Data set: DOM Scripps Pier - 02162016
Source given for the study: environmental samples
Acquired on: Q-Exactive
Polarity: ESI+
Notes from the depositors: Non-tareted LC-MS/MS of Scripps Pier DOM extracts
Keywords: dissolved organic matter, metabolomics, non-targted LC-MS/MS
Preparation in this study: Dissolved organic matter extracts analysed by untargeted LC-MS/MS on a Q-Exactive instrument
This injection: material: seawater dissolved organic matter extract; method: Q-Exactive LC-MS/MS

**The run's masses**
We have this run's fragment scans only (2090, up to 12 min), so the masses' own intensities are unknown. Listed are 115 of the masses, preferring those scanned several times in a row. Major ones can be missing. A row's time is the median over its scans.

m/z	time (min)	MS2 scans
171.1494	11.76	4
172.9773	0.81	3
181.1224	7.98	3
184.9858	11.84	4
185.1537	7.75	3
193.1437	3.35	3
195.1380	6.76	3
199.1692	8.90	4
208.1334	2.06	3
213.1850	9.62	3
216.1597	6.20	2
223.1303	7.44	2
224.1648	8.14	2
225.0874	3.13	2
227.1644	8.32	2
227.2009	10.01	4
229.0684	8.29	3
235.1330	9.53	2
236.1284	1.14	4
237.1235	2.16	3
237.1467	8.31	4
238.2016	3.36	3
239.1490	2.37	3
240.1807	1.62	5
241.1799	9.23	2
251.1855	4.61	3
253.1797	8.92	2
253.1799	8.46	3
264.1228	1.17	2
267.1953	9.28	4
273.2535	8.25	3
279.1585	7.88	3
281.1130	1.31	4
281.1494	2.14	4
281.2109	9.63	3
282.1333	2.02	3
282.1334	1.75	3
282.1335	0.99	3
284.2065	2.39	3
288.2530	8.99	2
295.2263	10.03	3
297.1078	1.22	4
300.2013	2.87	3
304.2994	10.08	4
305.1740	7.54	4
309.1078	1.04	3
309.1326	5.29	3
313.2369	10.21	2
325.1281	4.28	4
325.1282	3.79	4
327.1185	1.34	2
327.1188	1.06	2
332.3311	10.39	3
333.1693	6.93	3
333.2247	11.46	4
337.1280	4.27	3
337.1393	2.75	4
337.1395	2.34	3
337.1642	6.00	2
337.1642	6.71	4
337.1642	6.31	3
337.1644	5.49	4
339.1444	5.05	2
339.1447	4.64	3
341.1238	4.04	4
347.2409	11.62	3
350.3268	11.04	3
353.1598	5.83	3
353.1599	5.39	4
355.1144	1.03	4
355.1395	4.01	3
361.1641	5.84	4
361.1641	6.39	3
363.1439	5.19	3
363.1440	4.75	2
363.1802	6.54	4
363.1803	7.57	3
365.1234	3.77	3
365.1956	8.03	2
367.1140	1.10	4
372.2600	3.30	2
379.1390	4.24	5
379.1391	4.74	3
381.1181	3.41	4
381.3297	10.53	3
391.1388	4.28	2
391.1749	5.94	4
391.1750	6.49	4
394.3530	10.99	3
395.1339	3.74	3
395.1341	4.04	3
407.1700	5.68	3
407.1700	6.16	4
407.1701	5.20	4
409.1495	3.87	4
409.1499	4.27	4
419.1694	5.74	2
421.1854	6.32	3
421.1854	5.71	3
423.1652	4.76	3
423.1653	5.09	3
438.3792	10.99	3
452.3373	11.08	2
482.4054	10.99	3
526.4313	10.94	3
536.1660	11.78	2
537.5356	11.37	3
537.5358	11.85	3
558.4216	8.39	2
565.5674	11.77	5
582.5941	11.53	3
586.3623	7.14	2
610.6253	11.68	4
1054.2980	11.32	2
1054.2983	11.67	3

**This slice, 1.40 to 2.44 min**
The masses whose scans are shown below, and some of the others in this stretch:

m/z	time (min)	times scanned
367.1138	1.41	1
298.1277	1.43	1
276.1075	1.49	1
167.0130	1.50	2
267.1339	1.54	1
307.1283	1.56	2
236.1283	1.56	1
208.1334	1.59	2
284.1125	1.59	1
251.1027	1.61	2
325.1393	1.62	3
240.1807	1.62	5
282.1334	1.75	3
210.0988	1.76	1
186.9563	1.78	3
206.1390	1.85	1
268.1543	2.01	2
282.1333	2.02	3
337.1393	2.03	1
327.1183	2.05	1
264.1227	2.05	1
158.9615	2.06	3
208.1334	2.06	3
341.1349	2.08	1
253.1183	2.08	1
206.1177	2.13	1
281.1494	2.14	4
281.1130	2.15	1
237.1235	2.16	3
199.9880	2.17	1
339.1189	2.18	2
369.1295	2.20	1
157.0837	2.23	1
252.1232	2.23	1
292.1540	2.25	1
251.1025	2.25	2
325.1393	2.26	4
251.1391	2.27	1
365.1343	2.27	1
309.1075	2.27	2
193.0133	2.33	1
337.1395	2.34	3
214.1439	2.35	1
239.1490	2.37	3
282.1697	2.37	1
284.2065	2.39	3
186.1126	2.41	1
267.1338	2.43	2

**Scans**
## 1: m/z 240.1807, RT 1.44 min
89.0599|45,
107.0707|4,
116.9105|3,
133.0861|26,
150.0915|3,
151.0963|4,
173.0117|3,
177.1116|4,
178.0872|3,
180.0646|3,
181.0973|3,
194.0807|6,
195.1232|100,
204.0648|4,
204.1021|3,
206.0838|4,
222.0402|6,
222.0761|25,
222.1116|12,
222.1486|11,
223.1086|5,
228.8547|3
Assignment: C10H26NO5+; most likely C10H22O5 as [M+NH4]+. No structure assigned. A better scan would help confirm this. Confidence 0.85.
Annotated peaks:
  89.0599 C4H9O2+
  151.0963 C6H15O4+ (C4H11NO lost)
  195.1232 C8H19O5+ (C2H7N lost)

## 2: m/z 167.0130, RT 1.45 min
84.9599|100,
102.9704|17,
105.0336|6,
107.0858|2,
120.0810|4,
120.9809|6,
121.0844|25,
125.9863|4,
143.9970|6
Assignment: Reads as inorganic or metal-containing ion. A better scan would help confirm this. Confidence 0.78.

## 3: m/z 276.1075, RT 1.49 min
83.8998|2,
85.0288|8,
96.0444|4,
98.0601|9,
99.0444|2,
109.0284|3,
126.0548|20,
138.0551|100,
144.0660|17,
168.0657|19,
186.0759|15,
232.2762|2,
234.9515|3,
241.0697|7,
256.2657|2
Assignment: The ion is C11H18NO7+. Confidence 1.00. Likely class: Organooxygen compounds.
Annotated peaks:
  85.0288 C4H5O2+
  98.0601 C5H8NO+
  126.0548 C6H8NO2+
  138.0551 C7H8NO2+
  144.0660 C6H10NO3+
  168.0657 C8H10NO3+
  186.0759 C8H12NO4+ (C3H6O3 lost)

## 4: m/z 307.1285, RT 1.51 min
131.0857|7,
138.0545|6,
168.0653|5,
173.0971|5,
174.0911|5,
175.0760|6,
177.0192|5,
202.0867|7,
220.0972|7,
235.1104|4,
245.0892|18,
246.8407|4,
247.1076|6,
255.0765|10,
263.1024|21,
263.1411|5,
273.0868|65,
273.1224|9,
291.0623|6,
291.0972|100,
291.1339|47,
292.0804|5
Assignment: Best ion formula, uncertain: C15H19N2O5+. A better scan would help confirm this. Confidence 0.86.
Annotated peaks:
  131.0857 C10H11+
  138.0545 C7H8NO2+
  168.0653 C8H10NO3+
  173.0971 C12H13O+
  174.0911 C11H12NO+
  175.0760 C11H11O2+
  177.0192 C9H5O4+
  202.0867 C12H12NO2+
  220.0972 C12H14NO3+ (C3H5NO2 lost)
  247.1076 C13H15N2O3+ (C2H4O2 lost)
  255.0765 C14H11N2O3+
  263.1024 C13H15N2O4+ (C2H4O lost)
  273.0868 C14H13N2O4+
  291.0972 C14H15N2O5+ (CH4 lost)

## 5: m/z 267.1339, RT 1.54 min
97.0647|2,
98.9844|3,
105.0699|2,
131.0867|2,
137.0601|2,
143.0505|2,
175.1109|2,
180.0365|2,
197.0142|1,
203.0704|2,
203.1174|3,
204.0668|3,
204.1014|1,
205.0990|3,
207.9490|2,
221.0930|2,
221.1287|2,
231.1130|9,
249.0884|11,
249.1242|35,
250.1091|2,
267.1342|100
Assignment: Best ion formula, uncertain: C13H19N2O4+. Confidence 0.77.
Annotated peaks:
  97.0647 C6H9O+
  105.0699 C8H9+
  131.0867 C10H11+
  137.0601 C8H9O2+
  203.0704 C12H11O3+
  203.1174 C12H15N2O+ (CH2O2 + H2O lost)
  204.0668 C11H10NO3+
  204.1014 C12H14NO2+ (CH5NO2 lost)
  221.0930 C11H13N2O3+ (C2H6O lost)
  221.1287 C12H17N2O2+ (CH2O2 lost)
  231.1130 C13H15N2O2+ (2 H2O lost)
  249.1242 C13H17N2O3+ (H2O lost)
  267.1342 precursor
Ranked candidates for C13H18N2O4 [M+H]+:
  0.14 COc1cc(OC)nc(C2CCCCC2C(=O)O)n1
  0.03 Jenamidine C, CCC=C(CO)C1=CC(=O)N2CCCC(=O)C2(O)N1
  0.83 none of these

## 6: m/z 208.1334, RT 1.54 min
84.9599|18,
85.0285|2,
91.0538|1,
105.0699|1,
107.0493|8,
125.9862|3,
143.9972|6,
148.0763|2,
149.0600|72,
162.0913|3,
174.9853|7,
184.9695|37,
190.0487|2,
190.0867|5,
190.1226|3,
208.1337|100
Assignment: The ion is C12H18NO2+. A better scan would help confirm this. Confidence 0.98.
Annotated peaks:
  107.0493 C7H7O+
  149.0600 C9H9O2+ (C3H9N lost)
  208.1337 precursor

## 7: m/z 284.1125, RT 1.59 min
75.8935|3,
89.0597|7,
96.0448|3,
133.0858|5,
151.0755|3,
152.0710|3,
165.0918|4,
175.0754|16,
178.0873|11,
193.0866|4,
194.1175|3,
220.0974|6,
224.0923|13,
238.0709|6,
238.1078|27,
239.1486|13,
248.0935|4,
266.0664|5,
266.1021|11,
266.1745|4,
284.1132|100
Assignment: C13H18NO6+; most likely C13H17NO6 as [M+H]+. No structure assigned. Confidence 0.70.
Annotated peaks:
  89.0597 C4H9O2+
  96.0448 C5H6NO+
  133.0858 C6H13O3+
  151.0755 C9H11O2+
  152.0710 C8H10NO2+
  165.0918 C10H13O2+
  175.0754 C11H11O2+
  178.0873 C10H12NO2+
  193.0866 C11H13O3+ (C2H5NO3 lost)
  194.1175 C11H16NO2+ (C2H2O4 lost)
  220.0974 C12H14NO3+ (CH2O2 + H2O lost)
  224.0923 C11H14NO4+ (C2H4O2 lost)
  238.0709 C11H12NO5+ (C2H6O lost)
  238.1078 C12H16NO4+ (CH2O2 lost)
  266.1021 C13H16NO5+ (H2O lost)
  284.1132 precursor

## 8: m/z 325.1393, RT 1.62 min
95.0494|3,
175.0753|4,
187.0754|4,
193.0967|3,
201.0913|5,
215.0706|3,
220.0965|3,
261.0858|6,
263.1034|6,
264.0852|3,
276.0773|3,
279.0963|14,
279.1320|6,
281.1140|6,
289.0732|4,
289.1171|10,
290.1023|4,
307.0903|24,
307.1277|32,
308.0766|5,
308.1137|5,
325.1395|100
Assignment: Best ion formula, uncertain: C15H21N2O6+. A better scan would help confirm this.

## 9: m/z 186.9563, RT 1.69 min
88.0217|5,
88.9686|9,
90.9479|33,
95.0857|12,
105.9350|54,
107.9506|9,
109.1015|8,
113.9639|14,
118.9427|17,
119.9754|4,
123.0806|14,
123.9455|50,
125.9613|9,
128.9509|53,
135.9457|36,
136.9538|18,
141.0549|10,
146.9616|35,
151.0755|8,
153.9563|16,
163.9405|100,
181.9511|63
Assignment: Reads as inorganic or metal-containing ion. Confidence 0.80.

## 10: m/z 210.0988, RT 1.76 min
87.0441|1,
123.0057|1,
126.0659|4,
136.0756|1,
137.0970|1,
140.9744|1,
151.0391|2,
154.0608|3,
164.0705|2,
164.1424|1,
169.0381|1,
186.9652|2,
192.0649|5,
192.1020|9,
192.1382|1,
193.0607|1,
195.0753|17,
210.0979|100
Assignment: C8H12N5O2+; most likely C8H11N5O2 as [M+H]+. No structure assigned. Confidence 0.94. Likely class: Imidazopyrimidines.
Annotated peaks:
  87.0441 C4H7O2+
  126.0659 C5H8N3O+ (C3H4N2O lost)
  154.0608 C6H8N3O2+ (C2H4N2 lost)
  192.0649 C8H8N4O2+•
  195.0753 C7H9N5O2+•
  210.0979 precursor
Ranked candidates for C8H11N5O2 [M+H]+:
  0.08 8-hydroxy-6-imino-1,3,9-trimethylpurin-2-one, Cn1c(=N)c2nc(O)n(C)c2n(C)c1=O
  0.06 2-amino-6-methoxy-7,9-dimethylpurin-8-one, COc1nc(N)nc2c1n(C)c(=O)n2C
  0.04 8-Aminocaffeine, Cn1c(=O)c2c(nc(N)n2C)n(C)c1=O
  0.03 Cn1c(=O)c2c(nc(O)n2C)n(C)c1=N (in silico)
  0.79 none of these

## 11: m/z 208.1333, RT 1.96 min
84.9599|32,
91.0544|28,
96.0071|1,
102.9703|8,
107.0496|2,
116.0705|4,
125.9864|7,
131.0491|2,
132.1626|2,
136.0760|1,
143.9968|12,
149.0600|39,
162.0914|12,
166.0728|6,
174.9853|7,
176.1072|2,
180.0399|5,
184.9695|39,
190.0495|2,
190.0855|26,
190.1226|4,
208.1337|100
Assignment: The ion is C12H18NO2+.

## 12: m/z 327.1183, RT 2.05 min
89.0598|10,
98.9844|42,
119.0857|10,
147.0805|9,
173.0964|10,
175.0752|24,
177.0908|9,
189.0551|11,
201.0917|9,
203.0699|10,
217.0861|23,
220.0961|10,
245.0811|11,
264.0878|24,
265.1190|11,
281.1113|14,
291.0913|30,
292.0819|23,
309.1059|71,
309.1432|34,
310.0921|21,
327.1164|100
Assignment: Neutral losses: NH3 to 310.0921, H2O + NH3 to 292.0819. Small ions: 119.0857 C9H11+, 89.0598 C4H9O2+. No confident formula. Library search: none.

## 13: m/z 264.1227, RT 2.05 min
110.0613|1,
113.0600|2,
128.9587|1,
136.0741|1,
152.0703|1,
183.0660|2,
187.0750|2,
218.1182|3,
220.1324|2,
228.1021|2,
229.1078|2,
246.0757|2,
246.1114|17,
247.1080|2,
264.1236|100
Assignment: The ion is C14H18NO4+. A better scan would help confirm this.

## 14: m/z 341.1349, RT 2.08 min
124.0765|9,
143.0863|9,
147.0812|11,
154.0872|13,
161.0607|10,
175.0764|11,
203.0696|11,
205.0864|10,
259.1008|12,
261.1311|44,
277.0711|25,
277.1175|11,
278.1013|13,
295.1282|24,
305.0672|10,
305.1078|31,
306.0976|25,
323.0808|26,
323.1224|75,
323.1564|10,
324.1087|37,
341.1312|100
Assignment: Neutral losses: NH3 to 324.1087, H2O + NH3 to 306.0976. Small ions: 154.0872 C8H12NO2+, 143.0863 C11H11+, 124.0765 C7H10NO+. No confident formula. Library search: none.

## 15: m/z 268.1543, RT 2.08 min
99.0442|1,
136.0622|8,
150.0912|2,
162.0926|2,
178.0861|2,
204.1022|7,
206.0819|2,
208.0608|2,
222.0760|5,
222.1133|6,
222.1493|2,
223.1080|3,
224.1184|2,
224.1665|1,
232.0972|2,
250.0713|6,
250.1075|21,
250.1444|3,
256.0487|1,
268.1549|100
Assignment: The ion is C14H22NO4+. A better scan would help confirm this.

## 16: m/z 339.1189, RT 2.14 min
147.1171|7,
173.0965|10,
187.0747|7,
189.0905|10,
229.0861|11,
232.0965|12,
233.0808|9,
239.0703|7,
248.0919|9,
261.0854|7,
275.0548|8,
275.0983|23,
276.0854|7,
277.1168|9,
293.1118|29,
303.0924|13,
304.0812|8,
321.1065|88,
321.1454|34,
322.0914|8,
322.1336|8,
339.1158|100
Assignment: Small ions: 147.1171 C11H15+. No confident formula. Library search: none.

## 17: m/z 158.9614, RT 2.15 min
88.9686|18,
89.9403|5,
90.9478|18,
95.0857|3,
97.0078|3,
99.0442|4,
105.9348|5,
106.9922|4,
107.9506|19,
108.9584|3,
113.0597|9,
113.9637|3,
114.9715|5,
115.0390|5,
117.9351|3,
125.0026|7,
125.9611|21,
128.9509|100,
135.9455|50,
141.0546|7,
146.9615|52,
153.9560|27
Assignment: Reads as salt cluster ion. Confidence 0.80.

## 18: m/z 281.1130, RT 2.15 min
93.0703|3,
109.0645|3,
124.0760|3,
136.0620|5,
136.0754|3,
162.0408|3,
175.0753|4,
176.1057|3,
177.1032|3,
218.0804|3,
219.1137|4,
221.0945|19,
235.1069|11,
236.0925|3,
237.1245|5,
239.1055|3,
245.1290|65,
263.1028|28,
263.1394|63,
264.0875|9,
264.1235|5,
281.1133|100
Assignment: Best ion formula, uncertain: C13H17N2O5+. Another ion of the same compound would help confirm this.

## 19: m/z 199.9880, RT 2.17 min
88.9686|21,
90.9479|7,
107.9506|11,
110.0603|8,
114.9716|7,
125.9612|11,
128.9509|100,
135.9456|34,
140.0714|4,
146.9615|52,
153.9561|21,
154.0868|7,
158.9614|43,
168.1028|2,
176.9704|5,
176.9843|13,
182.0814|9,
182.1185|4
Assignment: Reads as inorganic or metal-containing ion. Confidence 0.80.

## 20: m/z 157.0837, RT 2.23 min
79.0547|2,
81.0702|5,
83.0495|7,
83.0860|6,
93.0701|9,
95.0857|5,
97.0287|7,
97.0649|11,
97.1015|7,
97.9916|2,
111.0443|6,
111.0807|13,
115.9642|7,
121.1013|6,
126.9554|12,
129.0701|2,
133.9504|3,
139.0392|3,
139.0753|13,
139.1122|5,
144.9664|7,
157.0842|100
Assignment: Small ions: 111.0443 C6H7O2+, 97.0287 C5H5O2+, 83.0495 C5H7O+. No confident formula. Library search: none.

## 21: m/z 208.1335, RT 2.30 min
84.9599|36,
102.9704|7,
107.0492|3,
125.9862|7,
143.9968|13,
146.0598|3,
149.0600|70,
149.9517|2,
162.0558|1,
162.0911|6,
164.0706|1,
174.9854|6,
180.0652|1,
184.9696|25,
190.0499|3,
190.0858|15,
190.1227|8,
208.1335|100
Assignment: The ion is C12H18NO2+. A better scan would help confirm this.

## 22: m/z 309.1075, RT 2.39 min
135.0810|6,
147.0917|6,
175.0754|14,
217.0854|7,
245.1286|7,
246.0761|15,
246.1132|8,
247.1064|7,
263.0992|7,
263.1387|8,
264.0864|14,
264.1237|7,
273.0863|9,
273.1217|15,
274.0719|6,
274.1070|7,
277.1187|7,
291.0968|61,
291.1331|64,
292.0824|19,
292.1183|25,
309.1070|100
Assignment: The ion is C14H17N2O6+. A better scan would help confirm this.

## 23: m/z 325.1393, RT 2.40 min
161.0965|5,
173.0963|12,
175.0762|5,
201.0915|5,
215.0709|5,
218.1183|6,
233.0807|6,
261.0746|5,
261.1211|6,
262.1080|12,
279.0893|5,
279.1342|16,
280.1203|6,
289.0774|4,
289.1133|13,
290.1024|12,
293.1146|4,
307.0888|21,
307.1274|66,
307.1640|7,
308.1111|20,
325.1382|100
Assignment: The ion is C15H21N2O6+. A better scan would help confirm this.

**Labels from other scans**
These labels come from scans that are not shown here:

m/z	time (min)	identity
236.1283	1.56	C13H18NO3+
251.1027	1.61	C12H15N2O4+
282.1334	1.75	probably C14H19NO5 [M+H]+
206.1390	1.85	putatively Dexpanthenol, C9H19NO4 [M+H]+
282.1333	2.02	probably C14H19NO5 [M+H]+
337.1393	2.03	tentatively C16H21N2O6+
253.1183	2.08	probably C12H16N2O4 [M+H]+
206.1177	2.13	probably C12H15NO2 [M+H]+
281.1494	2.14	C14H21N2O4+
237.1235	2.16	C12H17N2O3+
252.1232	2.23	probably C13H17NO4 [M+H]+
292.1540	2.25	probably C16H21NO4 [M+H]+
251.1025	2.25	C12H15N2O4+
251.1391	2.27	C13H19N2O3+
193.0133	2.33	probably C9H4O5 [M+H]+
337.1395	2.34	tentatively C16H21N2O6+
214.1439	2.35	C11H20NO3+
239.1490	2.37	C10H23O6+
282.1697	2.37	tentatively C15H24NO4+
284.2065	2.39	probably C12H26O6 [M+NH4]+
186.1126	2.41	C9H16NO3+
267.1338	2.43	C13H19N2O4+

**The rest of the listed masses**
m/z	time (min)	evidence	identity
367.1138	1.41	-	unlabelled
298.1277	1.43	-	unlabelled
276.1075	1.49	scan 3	C11H18NO7+
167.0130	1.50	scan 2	probably an inorganic or metal-containing ion
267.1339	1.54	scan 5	tentatively C13H19N2O4+
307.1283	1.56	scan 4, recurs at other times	tentatively C15H19N2O5+ (perhaps background, or a peak's tail)
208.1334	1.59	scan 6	probably C12H18NO2+
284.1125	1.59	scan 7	probably C13H17NO6 [M+H]+
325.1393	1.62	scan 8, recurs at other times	tentatively C15H21N2O6+ (perhaps background, or a peak's tail)
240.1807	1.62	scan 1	probably C10H22O5 [M+NH4]+
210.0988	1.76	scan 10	probably C8H11N5O2 [M+H]+
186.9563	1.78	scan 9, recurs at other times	probably an inorganic or metal-containing ion (perhaps background, or a peak's tail)
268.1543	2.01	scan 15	probably C14H22NO4+
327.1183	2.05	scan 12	unlabelled
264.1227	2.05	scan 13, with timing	probably [M+H-H2O]+ of the molecule that gives 282.1333 (C14H19NO5)
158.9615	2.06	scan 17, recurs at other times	probably a salt cluster ion (perhaps background, or a peak's tail)
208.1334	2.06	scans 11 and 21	probably C12H18NO2+
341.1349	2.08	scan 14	unlabelled
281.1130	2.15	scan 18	tentatively C13H17N2O5+
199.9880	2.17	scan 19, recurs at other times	probably an inorganic or metal-containing ion (perhaps background, or a peak's tail)
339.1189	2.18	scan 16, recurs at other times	unlabelled (perhaps background, or a peak's tail)
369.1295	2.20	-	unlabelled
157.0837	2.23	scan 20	unlabelled
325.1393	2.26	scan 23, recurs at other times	probably C15H21N2O6+ (perhaps background, or a peak's tail)
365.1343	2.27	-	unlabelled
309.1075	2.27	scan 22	probably C14H17N2O6+

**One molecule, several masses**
- At 2.02 min, 2 masses probably come from one molecule, C14H19NO5: 282.1333 [M+H]+ and 264.1227 [M+H-H2O]+.